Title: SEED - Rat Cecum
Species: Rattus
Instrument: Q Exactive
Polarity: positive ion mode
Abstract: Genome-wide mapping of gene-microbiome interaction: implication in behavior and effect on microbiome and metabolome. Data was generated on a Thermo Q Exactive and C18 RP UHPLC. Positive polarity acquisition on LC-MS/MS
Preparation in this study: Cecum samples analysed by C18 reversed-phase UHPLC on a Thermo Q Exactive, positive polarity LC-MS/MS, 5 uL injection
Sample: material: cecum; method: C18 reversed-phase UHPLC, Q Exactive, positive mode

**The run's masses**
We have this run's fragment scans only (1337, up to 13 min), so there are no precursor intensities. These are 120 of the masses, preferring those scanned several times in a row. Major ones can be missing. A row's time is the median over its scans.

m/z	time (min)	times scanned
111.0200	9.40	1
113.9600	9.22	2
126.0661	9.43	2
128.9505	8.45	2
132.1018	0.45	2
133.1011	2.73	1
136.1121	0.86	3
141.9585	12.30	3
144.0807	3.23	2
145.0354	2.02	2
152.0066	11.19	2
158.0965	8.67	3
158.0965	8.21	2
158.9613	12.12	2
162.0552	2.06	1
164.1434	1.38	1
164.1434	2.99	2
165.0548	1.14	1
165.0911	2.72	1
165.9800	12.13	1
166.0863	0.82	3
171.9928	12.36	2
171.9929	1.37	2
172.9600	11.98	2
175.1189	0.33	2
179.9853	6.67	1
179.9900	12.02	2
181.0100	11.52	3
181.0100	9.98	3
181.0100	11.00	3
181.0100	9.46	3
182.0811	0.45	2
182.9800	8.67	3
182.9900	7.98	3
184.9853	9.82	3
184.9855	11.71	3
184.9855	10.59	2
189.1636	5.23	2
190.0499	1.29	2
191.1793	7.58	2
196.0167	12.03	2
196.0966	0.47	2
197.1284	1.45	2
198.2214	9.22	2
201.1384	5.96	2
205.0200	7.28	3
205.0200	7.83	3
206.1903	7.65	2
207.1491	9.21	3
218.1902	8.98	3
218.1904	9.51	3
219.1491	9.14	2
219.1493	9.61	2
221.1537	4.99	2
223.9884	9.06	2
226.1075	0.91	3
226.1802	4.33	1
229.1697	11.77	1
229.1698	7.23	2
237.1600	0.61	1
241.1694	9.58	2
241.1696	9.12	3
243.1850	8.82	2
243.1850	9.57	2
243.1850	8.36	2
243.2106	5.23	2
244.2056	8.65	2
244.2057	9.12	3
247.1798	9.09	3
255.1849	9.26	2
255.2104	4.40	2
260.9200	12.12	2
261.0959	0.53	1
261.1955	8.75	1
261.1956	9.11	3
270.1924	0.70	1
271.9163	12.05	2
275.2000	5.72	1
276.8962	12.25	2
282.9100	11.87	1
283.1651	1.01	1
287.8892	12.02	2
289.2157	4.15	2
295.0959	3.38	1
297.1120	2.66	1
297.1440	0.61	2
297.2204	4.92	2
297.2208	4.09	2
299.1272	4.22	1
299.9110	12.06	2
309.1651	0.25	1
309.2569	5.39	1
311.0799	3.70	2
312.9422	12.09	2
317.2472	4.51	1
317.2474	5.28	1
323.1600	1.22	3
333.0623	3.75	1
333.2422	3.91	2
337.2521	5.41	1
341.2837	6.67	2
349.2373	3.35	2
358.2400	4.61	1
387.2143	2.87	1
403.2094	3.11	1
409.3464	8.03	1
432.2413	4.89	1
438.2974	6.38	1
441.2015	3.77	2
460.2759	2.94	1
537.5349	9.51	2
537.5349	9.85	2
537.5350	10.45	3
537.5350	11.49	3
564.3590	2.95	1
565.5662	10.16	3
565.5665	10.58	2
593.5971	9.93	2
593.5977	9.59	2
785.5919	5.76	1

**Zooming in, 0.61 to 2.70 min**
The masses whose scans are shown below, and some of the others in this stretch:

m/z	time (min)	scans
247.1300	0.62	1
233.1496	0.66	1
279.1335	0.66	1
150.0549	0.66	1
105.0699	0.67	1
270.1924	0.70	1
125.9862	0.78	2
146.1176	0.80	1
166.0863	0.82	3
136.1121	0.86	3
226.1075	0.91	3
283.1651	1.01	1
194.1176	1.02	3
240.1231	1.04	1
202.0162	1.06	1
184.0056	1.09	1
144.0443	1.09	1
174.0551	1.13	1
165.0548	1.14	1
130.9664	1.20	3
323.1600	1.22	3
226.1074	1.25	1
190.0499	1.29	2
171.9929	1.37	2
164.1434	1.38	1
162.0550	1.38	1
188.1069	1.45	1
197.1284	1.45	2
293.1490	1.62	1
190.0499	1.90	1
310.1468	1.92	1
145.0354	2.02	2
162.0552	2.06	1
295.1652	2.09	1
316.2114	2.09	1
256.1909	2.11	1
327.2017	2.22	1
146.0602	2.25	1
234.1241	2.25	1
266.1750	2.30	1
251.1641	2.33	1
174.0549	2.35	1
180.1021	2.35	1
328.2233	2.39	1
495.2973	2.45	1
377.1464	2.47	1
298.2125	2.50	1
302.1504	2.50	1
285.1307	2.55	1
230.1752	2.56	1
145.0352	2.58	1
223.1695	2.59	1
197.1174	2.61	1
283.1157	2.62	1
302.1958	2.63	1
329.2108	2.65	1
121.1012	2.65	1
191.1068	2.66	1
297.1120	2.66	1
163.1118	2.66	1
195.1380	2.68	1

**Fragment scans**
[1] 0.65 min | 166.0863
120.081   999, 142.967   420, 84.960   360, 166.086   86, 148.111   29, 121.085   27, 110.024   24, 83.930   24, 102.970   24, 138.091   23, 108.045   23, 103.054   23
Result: Likely Phenylalanine, NC(Cc1ccccc1)C(=O)O (C9H11NO2, [M+H]+).
Peak assignments: 166.086 precursor | 120.081 C8H10N+ phenylalanine immonium
Chance of each structure for C9H11NO2 [M+H]+: Phenylalanine, NC(Cc1ccccc1)C(=O)O (0.85) | none of these (0.15)

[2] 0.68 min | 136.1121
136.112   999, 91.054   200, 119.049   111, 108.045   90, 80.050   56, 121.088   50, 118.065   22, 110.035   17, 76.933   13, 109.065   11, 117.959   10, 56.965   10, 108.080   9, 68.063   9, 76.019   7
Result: The ion is C9H14N+.
Peak assignments: 136.112 precursor | 121.088 C8H11N+• | 108.080 C7H10N+ loss of C2H4 | 91.054 C7H7+ loss of C2H7N | 80.050 C5H6N+ loss of C4H8

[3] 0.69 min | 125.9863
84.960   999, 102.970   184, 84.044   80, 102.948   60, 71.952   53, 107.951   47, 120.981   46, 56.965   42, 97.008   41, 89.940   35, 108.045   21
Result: Probably not a sample metabolite as such: calcium adduct ion, CaC3H4NO2+.

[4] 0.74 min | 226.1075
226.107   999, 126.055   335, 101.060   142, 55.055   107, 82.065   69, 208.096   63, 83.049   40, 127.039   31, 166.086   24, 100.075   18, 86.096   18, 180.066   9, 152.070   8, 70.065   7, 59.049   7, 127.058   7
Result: Likely formula C11H15NO4 ([M+H]+, ion C11H16NO4+).
Peak assignments: 226.107 precursor | 208.096 C11H14NO3+ loss of H2O | 166.086 C9H12NO2+ loss of C2H4O2 | 127.039 C6H7O3+ loss of C5H9NO | 126.055 C6H8NO2+ | 101.060 C5H9O2+ | 100.075 C5H10NO+ | 86.096 C5H12N+ | 83.049 C5H7O+ | 82.065 C5H8N+ | 55.055 C4H7+
Chance of each structure for C11H15NO4 [M+H]+: 5-(3-hydroxy-2-methyl-4-oxo-1-pyridinyl)pentanoic acid, Cc1c(O)c(=O)ccn1CCCCC(=O)O (0.17) | Cc1cc(O)cc(=O)n1CCCCC(=O)O (in silico) (0.06) | none of these (0.77)

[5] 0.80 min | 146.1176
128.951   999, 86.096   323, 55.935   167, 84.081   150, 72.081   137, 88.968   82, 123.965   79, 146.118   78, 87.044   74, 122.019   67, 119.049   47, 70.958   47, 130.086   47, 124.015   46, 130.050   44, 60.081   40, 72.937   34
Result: The ion is C7H16NO2+. Much of the strong signal is not assigned to this ion.

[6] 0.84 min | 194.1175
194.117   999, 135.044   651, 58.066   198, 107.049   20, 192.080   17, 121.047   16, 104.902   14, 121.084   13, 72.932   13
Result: Tentatively (4-carboxyphenyl)methyl-trimethylazanium, C[N+](C)(C)Cc1ccc(C(=O)O)cc1 (C11H16NO2, [M]+).
Peak assignments: 194.117 precursor | 135.044 C8H7O2+ loss of C3H9N | 58.066 C3H8N+
Chance of each structure for C11H16NO2 [M]+: (4-carboxyphenyl)methyl-trimethylazanium, C[N+](C)(C)Cc1ccc(C(=O)O)cc1 (0.58) | (3-carboxyphenyl)methyl-trimethylazanium, C[N+](C)(C)Cc1cccc(C(=O)O)c1 (0.06) | none of these (0.36)

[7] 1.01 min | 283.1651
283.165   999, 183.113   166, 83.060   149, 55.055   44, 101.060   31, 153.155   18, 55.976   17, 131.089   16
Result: Ion formula probably C14H23N2O4+.
Peak assignments: 283.165 precursor | 183.113 C9H15N2O2+ | 101.060 C5H9O2+ | 83.060 C4H7N2+ | 55.055 C4H7+
Chance of each structure for C14H23N2O4 [M]+: Cc1n(CCCCC(=O)O)cc[n+]1CCCCC(=O)O (in silico) (0.16) | none of these (0.84)

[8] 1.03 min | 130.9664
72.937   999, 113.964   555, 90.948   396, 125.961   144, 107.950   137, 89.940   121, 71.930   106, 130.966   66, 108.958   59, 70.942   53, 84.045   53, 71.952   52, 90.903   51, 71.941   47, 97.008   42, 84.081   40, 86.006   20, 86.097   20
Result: Likely inorganic or metal-containing ion.

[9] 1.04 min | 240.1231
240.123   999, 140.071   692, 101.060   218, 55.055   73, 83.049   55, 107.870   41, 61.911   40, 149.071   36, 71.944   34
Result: The ion is C12H18NO4+.
Peak assignments: 240.123 precursor | 140.071 C7H10NO2+ | 101.060 C5H9O2+ | 83.049 C5H7O+ | 55.055 C4H7+
Chance of each structure for C12H17NO4 [M+H]+: CCc1c(O)c(=O)ccn1CCCCC(=O)O (in silico) (0.17) | none of these (0.83)

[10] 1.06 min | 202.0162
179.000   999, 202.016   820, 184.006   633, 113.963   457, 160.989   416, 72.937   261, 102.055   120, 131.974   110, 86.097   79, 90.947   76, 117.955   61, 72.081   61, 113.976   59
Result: Probably not a sample metabolite as such: iron adduct ion, FeC6H12NO3+.

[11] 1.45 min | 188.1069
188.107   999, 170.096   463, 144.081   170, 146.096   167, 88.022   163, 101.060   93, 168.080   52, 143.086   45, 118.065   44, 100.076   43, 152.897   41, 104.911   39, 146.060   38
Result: The ion is C12H14NO+.
Peak assignments: 188.107 precursor | 170.096 C12H12N+ loss of H2O | 146.096 C10H12N+ loss of C2H2O | 146.060 C9H8NO+ loss of C3H6 | 144.081 C10H10N+ loss of C2H4O | 143.086 C11H11+ loss of CH3NO | 118.065 C8H8N+ loss of C4H6O | 100.076 C5H10NO+ loss of C7H4

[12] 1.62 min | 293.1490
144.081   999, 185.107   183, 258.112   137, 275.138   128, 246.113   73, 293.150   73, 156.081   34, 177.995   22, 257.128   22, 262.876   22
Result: Likely formula C15H20N2O4 ([M+H]+, ion C15H21N2O4+).
Peak assignments: 293.150 precursor | 275.138 C15H19N2O3+ loss of H2O | 258.112 C15H16NO3+ loss of H2O + NH3 | 246.113 C14H16NO3+ loss of CH5NO | 185.107 C12H13N2+ | 144.081 C10H10N+
Chance of each structure for C15H20N2O4 [M+H]+: 2-[2-(1H-indol-3-yl)ethylamino]oxane-3,4,5-triol, OC1COC(NCCc2c[nH]c3ccccc23)C(O)C1O (0.08) | OCC(O)C(O)C(O)C1NCCc2c1[nH]c1ccccc21 (in silico) (0.08) | none of these (0.84)

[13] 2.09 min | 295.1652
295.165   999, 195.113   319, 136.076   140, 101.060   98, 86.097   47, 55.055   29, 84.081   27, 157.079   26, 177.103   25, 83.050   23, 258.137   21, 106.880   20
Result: The ion is C15H23N2O4+.
Peak assignments: 295.165 precursor | 195.113 C10H15N2O2+ | 177.103 C10H13N2O+ | 136.076 C8H10NO+ | 101.060 C5H9O2+ | 86.097 C5H12N+ | 84.081 C5H10N+ | 83.050 C5H7O+ | 55.055 C4H7+

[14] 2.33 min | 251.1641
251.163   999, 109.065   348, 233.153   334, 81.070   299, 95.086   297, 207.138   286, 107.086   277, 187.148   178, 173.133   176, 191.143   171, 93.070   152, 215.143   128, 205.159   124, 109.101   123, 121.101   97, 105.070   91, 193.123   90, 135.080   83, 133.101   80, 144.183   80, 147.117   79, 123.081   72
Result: The ion is C15H23O3+.
Peak assignments: 251.163 precursor | 233.153 C15H21O2+ loss of H2O | 215.143 C15H19O+ loss of 2 H2O | 207.138 C13H19O2+ loss of C2H4O | 205.159 C14H21O+ loss of CH2O2 | 191.143 C13H19O+ loss of C2H4O2 | 187.148 C14H19+ loss of CH2O2 + H2O | 173.133 C13H17+ loss of C2H6O3 | 147.117 C11H15+ | 135.080 C9H11O+ | 133.101 C10H13+ | 123.081 C8H11O+ | 121.101 C9H13+ | 109.101 C8H13+ | 109.065 C7H9O+ | 107.086 C8H11+ | 105.070 C8H9+ | 95.086 C7H11+ | 93.070 C7H9+ | 81.070 C6H9+

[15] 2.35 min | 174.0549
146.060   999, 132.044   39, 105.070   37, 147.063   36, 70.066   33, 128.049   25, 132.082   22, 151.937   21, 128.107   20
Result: The ion is C10H8NO2+.
Peak assignments: 146.060 C9H8NO+ loss of CO

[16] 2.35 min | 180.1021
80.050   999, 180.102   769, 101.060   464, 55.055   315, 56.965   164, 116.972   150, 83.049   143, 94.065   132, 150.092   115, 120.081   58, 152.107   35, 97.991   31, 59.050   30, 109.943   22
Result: The ion is C10H14NO2+.
Peak assignments: 180.102 precursor | 150.092 C9H12NO+ loss of CH2O | 120.081 C8H10N+ loss of C2H4O2 | 101.060 C5H9O2+ loss of C5H5N | 94.065 C6H8N+ loss of C4H6O2 | 83.049 C5H7O+ loss of C5H7NO | 80.050 C5H6N+ | 55.055 C4H7+
Chance of each structure for C10H14NO2 [M]+: carboxybutylpyridinium, O=C(O)CCCC[n+]1ccccc1 (0.29) | none of these (0.71)

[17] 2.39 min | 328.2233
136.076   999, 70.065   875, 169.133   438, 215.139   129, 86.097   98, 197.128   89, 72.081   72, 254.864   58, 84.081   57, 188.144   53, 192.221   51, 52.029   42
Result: Likely formula C16H29N3O4 ([M+H]+, ion C16H30N3O4+).
Peak assignments: 215.139 C10H19N2O3+ | 197.128 C10H17N2O2+ | 188.144 C13H18N+ | 169.133 C9H17N2O+ | 136.076 C8H10NO+ | 86.097 C5H12N+ | 84.081 C5H10N+ | 72.081 C4H10N+ | 70.065 C4H8N+
Chance of each structure for C16H29N3O4 [M+H]+: Pro-Val-Ile, CCC(C)C(NC(=O)C(NC(=O)C1CCCN1)C(C)C)C(=O)O (0.08) | Diprotin B, CC(C)CC(NC(=O)C1CCCN1C(=O)C(N)C(C)C)C(=O)O (0.05) | none of these (0.87)

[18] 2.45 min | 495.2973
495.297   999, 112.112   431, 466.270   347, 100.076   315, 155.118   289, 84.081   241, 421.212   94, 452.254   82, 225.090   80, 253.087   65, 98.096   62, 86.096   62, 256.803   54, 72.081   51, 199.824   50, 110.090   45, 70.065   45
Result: Likely formula C28H38N4O4 ([M+H]+, ion C28H39N4O4+).
Peak assignments: 495.297 precursor | 466.270 C27H36N3O4+ loss of CH3N | 452.254 C26H34N3O4+ loss of C2H5N | 421.212 C25H29N2O4+ loss of C3H10N2 | 225.090 C15H13O2+ | 155.118 C8H15N2O+ | 112.112 C7H14N+ | 100.076 C5H10NO+ | 98.096 C6H12N+ | 86.096 C5H12N+ | 84.081 C5H10N+ | 72.081 C4H10N+ | 70.065 C4H8N+
Chance of each structure for C28H38N4O4 [M+H]+: O=C1CC2NCCCNCCCCN(CCCN1)C(=O)CCc1ccc(O)c(c1)Oc1ccc2cc1 (in silico) (0.13) | O=C1CC(c2ccc(O)cc2)NCCCNCCCCN(C(=O)C=Cc2ccc(O)cc2)CCCN1 (0.03) | none of these (0.84)

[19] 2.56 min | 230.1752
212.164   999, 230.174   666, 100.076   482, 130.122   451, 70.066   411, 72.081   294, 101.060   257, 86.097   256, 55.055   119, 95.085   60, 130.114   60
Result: The ion is C12H24NO3+.
Peak assignments: 230.174 precursor | 212.164 C12H22NO2+ loss of H2O | 130.122 C7H16NO+ | 101.060 C5H9O2+ | 100.076 C5H10NO+ | 95.085 C7H11+ | 86.097 C5H12N+ | 72.081 C4H10N+ | 70.066 C4H8N+ | 55.055 C4H7+

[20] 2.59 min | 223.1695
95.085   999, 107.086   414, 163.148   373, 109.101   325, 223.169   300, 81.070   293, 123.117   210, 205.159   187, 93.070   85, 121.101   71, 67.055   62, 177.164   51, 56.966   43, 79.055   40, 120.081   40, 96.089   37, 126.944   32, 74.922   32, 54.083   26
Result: The ion is C14H23O2+.
Peak assignments: 223.169 precursor | 205.159 C14H21O+ loss of H2O | 177.164 C13H21+ loss of CH2O2 | 163.148 C12H19+ loss of C2H4O2 | 123.117 C9H15+ | 121.101 C9H13+ | 109.101 C8H13+ | 107.086 C8H11+ | 95.085 C7H11+ | 93.070 C7H9+ | 81.070 C6H9+ | 79.055 C6H7+ | 67.055 C5H7+

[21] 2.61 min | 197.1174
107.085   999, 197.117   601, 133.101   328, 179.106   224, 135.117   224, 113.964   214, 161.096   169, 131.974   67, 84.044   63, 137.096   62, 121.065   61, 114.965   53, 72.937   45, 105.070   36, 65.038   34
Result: Formula C11H16O3, ion [M+H]+. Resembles Loliolide (CC1(C)CC(O)CC2(C)OC(=O)C=C12) but not peak for peak; possibly an isomer.
Peak assignments: 197.117 precursor | 179.106 C11H15O2+ loss of H2O | 161.096 C11H13O+ loss of 2 H2O | 137.096 C9H13O+ loss of C2H4O2 | 135.117 C10H15+ loss of CH2O3 | 133.101 C10H13+ loss of CH2O2 + H2O | 121.065 C8H9O+ loss of C3H8O2 | 107.085 C8H11+ loss of C3H6O3 | 105.070 C8H9+ loss of C3H8O3

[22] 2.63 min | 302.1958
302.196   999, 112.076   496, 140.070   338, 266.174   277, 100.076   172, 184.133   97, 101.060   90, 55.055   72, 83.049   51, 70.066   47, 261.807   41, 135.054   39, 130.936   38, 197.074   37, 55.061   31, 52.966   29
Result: Likely formula C15H27NO5 ([M+H]+, ion C15H28NO5+).
Peak assignments: 302.196 precursor | 266.174 C15H24NO3+ loss of 2 H2O | 184.133 C10H18NO2+ | 140.070 C7H10NO2+ | 112.076 C6H10NO+ | 101.060 C5H9O2+ | 100.076 C5H10NO+ | 83.049 C5H7O+ | 70.066 C4H8N+ | 55.055 C4H7+

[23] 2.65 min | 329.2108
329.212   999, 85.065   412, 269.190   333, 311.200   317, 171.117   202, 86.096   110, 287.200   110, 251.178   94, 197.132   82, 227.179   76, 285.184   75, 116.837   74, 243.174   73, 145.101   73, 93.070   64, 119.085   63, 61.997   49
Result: Formula only (level 4): ion C21H29O3+; adduct uncertain.
Peak assignments: 329.212 precursor | 311.200 C21H27O2+ loss of H2O | 287.200 C19H27O2+ loss of C2H2O | 285.184 C19H25O2+ loss of C2H4O | 269.190 C19H25O+ loss of C2H4O2 | 251.178 C19H23+ loss of C2H6O3 | 243.174 C17H23O+ loss of C4H6O2 | 227.179 C17H23+ | 197.132 C15H17+ | 171.117 C13H15+ | 145.101 C11H13+ | 119.085 C9H11+ | 93.070 C7H9+ | 85.065 C5H9O+

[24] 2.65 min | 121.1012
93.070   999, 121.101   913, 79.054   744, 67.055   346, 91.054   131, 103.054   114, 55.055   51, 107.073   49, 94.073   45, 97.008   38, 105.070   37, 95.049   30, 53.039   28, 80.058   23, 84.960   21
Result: The ion is C9H13+.
Peak assignments: 121.101 precursor | 93.070 C7H9+ loss of C2H4 | 91.054 C7H7+ loss of C2H6 | 79.054 C6H7+ loss of C3H6 | 67.055 C5H7+ loss of C4H6 | 55.055 C4H7+ loss of C5H6

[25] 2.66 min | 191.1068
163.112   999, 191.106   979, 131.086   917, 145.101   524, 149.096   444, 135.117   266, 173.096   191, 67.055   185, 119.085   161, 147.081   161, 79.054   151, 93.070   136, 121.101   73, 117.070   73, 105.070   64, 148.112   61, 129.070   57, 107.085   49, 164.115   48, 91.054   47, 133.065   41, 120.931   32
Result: The ion is C12H15O2+.
Peak assignments: 191.106 precursor | 173.096 C12H13O+ loss of H2O | 163.112 C11H15O+ loss of CO | 149.096 C10H13O+ loss of C2H2O | 147.081 C10H11O+ loss of C2H4O | 145.101 C11H13+ loss of CH2O2 | 135.117 C10H15+ loss of C2O2 | 133.065 C9H9O+ loss of C3H6O | 131.086 C10H11+ loss of C2H4O2 | 129.070 C10H9+ loss of C2H6O2 | 121.101 C9H13+ loss of C3H2O2 | 119.085 C9H11+ loss of C3H4O2 | 117.070 C9H9+ loss of C3H6O2 | 107.085 C8H11+ loss of C4H4O2 | 105.070 C8H9+ loss of C4H6O2 | 93.070 C7H9+ loss of C5H6O2 | 91.054 C7H7+ | 79.054 C6H7+ | 67.055 C5H7+

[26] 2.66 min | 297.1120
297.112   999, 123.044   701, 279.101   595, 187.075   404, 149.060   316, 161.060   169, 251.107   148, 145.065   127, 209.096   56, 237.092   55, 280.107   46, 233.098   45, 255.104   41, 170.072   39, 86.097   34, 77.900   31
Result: The ion is C18H17O4+.
Peak assignments: 297.112 precursor | 279.101 C18H15O3+ loss of H2O | 251.107 C17H15O2+ loss of CH2O2 | 209.096 C15H13O+ loss of C3H4O3 | 187.075 C12H11O2+ | 161.060 C10H9O2+ | 149.060 C9H9O2+ | 145.065 C10H9O+ | 123.044 C7H7O2+

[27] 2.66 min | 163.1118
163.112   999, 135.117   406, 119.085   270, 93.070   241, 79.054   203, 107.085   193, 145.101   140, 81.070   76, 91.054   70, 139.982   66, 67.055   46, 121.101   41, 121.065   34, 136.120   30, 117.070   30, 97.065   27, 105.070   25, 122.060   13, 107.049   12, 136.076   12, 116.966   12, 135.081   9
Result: The ion is C11H15O+.
Peak assignments: 163.112 precursor | 145.101 C11H13+ loss of H2O | 135.117 C10H15+ loss of CO | 121.101 C9H13+ loss of C2H2O | 121.065 C8H9O+ loss of C3H6 | 119.085 C9H11+ loss of C2H4O | 117.070 C9H9+ loss of C2H6O | 107.085 C8H11+ loss of C3H4O | 105.070 C8H9+ loss of C3H6O | 97.065 C6H9O+ loss of C5H6 | 93.070 C7H9+ loss of C4H6O | 91.054 C7H7+ loss of C4H8O | 81.070 C6H9+ loss of C5H6O | 79.054 C6H7+ loss of C5H8O | 67.055 C5H7+ loss of C6H8O

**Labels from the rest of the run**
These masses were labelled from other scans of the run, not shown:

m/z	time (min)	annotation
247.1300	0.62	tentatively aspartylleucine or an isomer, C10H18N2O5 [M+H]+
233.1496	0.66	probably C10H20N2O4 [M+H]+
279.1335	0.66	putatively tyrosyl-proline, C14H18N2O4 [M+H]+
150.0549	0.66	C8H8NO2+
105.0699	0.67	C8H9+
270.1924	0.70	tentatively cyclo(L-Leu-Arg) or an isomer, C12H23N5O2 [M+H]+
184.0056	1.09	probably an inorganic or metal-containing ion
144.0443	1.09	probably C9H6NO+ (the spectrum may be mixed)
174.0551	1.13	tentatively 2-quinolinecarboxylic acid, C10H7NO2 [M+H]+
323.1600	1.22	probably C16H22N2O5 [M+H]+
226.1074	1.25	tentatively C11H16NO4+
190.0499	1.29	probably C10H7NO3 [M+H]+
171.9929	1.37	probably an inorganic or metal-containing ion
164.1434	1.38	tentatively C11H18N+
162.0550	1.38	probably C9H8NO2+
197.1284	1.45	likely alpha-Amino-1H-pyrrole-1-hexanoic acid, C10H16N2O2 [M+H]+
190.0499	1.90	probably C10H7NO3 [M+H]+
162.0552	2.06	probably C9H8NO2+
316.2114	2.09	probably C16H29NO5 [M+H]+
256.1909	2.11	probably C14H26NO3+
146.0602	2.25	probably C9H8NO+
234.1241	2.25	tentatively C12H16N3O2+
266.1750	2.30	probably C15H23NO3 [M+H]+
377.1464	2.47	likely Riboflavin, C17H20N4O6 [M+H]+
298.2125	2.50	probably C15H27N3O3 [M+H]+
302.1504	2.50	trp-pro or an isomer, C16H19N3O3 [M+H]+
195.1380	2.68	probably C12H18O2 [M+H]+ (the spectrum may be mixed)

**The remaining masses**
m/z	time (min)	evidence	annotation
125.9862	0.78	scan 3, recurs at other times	probably a calcium adduct ion (perhaps background, or a peak's tail)
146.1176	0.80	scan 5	probably C7H16NO2+ (the spectrum may be mixed)
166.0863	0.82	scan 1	likely Phenylalanine, C9H11NO2 [M+H]+
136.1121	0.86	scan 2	C9H14N+
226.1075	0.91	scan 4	probably C11H15NO4 [M+H]+
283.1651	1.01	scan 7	tentatively C14H23N2O4+
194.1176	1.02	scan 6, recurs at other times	tentatively (4-carboxyphenyl)methyl-trimethylazanium, C11H16NO2 [M]+, usually a lab contaminant (perhaps background, or a peak's tail)
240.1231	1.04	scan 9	C12H18NO4+
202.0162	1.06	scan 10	probably an iron adduct ion
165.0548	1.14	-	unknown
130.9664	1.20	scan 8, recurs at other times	probably an inorganic or metal-containing ion (perhaps background, or a peak's tail)
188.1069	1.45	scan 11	C12H14NO+
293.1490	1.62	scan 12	probably C15H20N2O4 [M+H]+
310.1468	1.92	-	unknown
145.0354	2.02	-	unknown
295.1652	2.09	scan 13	C15H23N2O4+
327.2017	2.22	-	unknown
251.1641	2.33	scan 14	C15H23O3+
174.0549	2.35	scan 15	C10H8NO2+
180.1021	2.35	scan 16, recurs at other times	C10H14NO2+ (perhaps background, or a peak's tail)
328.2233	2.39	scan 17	probably C16H29N3O4 [M+H]+
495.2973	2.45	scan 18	probably C28H38N4O4 [M+H]+
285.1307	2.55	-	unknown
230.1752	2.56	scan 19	C12H24NO3+
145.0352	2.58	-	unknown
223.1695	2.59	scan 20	C14H23O2+
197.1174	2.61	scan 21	tentatively Loliolide or an isomer, C11H16O3 [M+H]+
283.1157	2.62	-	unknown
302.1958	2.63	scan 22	probably C15H27NO5 [M+H]+
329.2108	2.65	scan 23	C21H29O3+
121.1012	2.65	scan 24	C9H13+
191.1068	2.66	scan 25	C12H15O2+
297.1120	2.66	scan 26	C18H17O4+
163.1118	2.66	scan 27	C11H15O+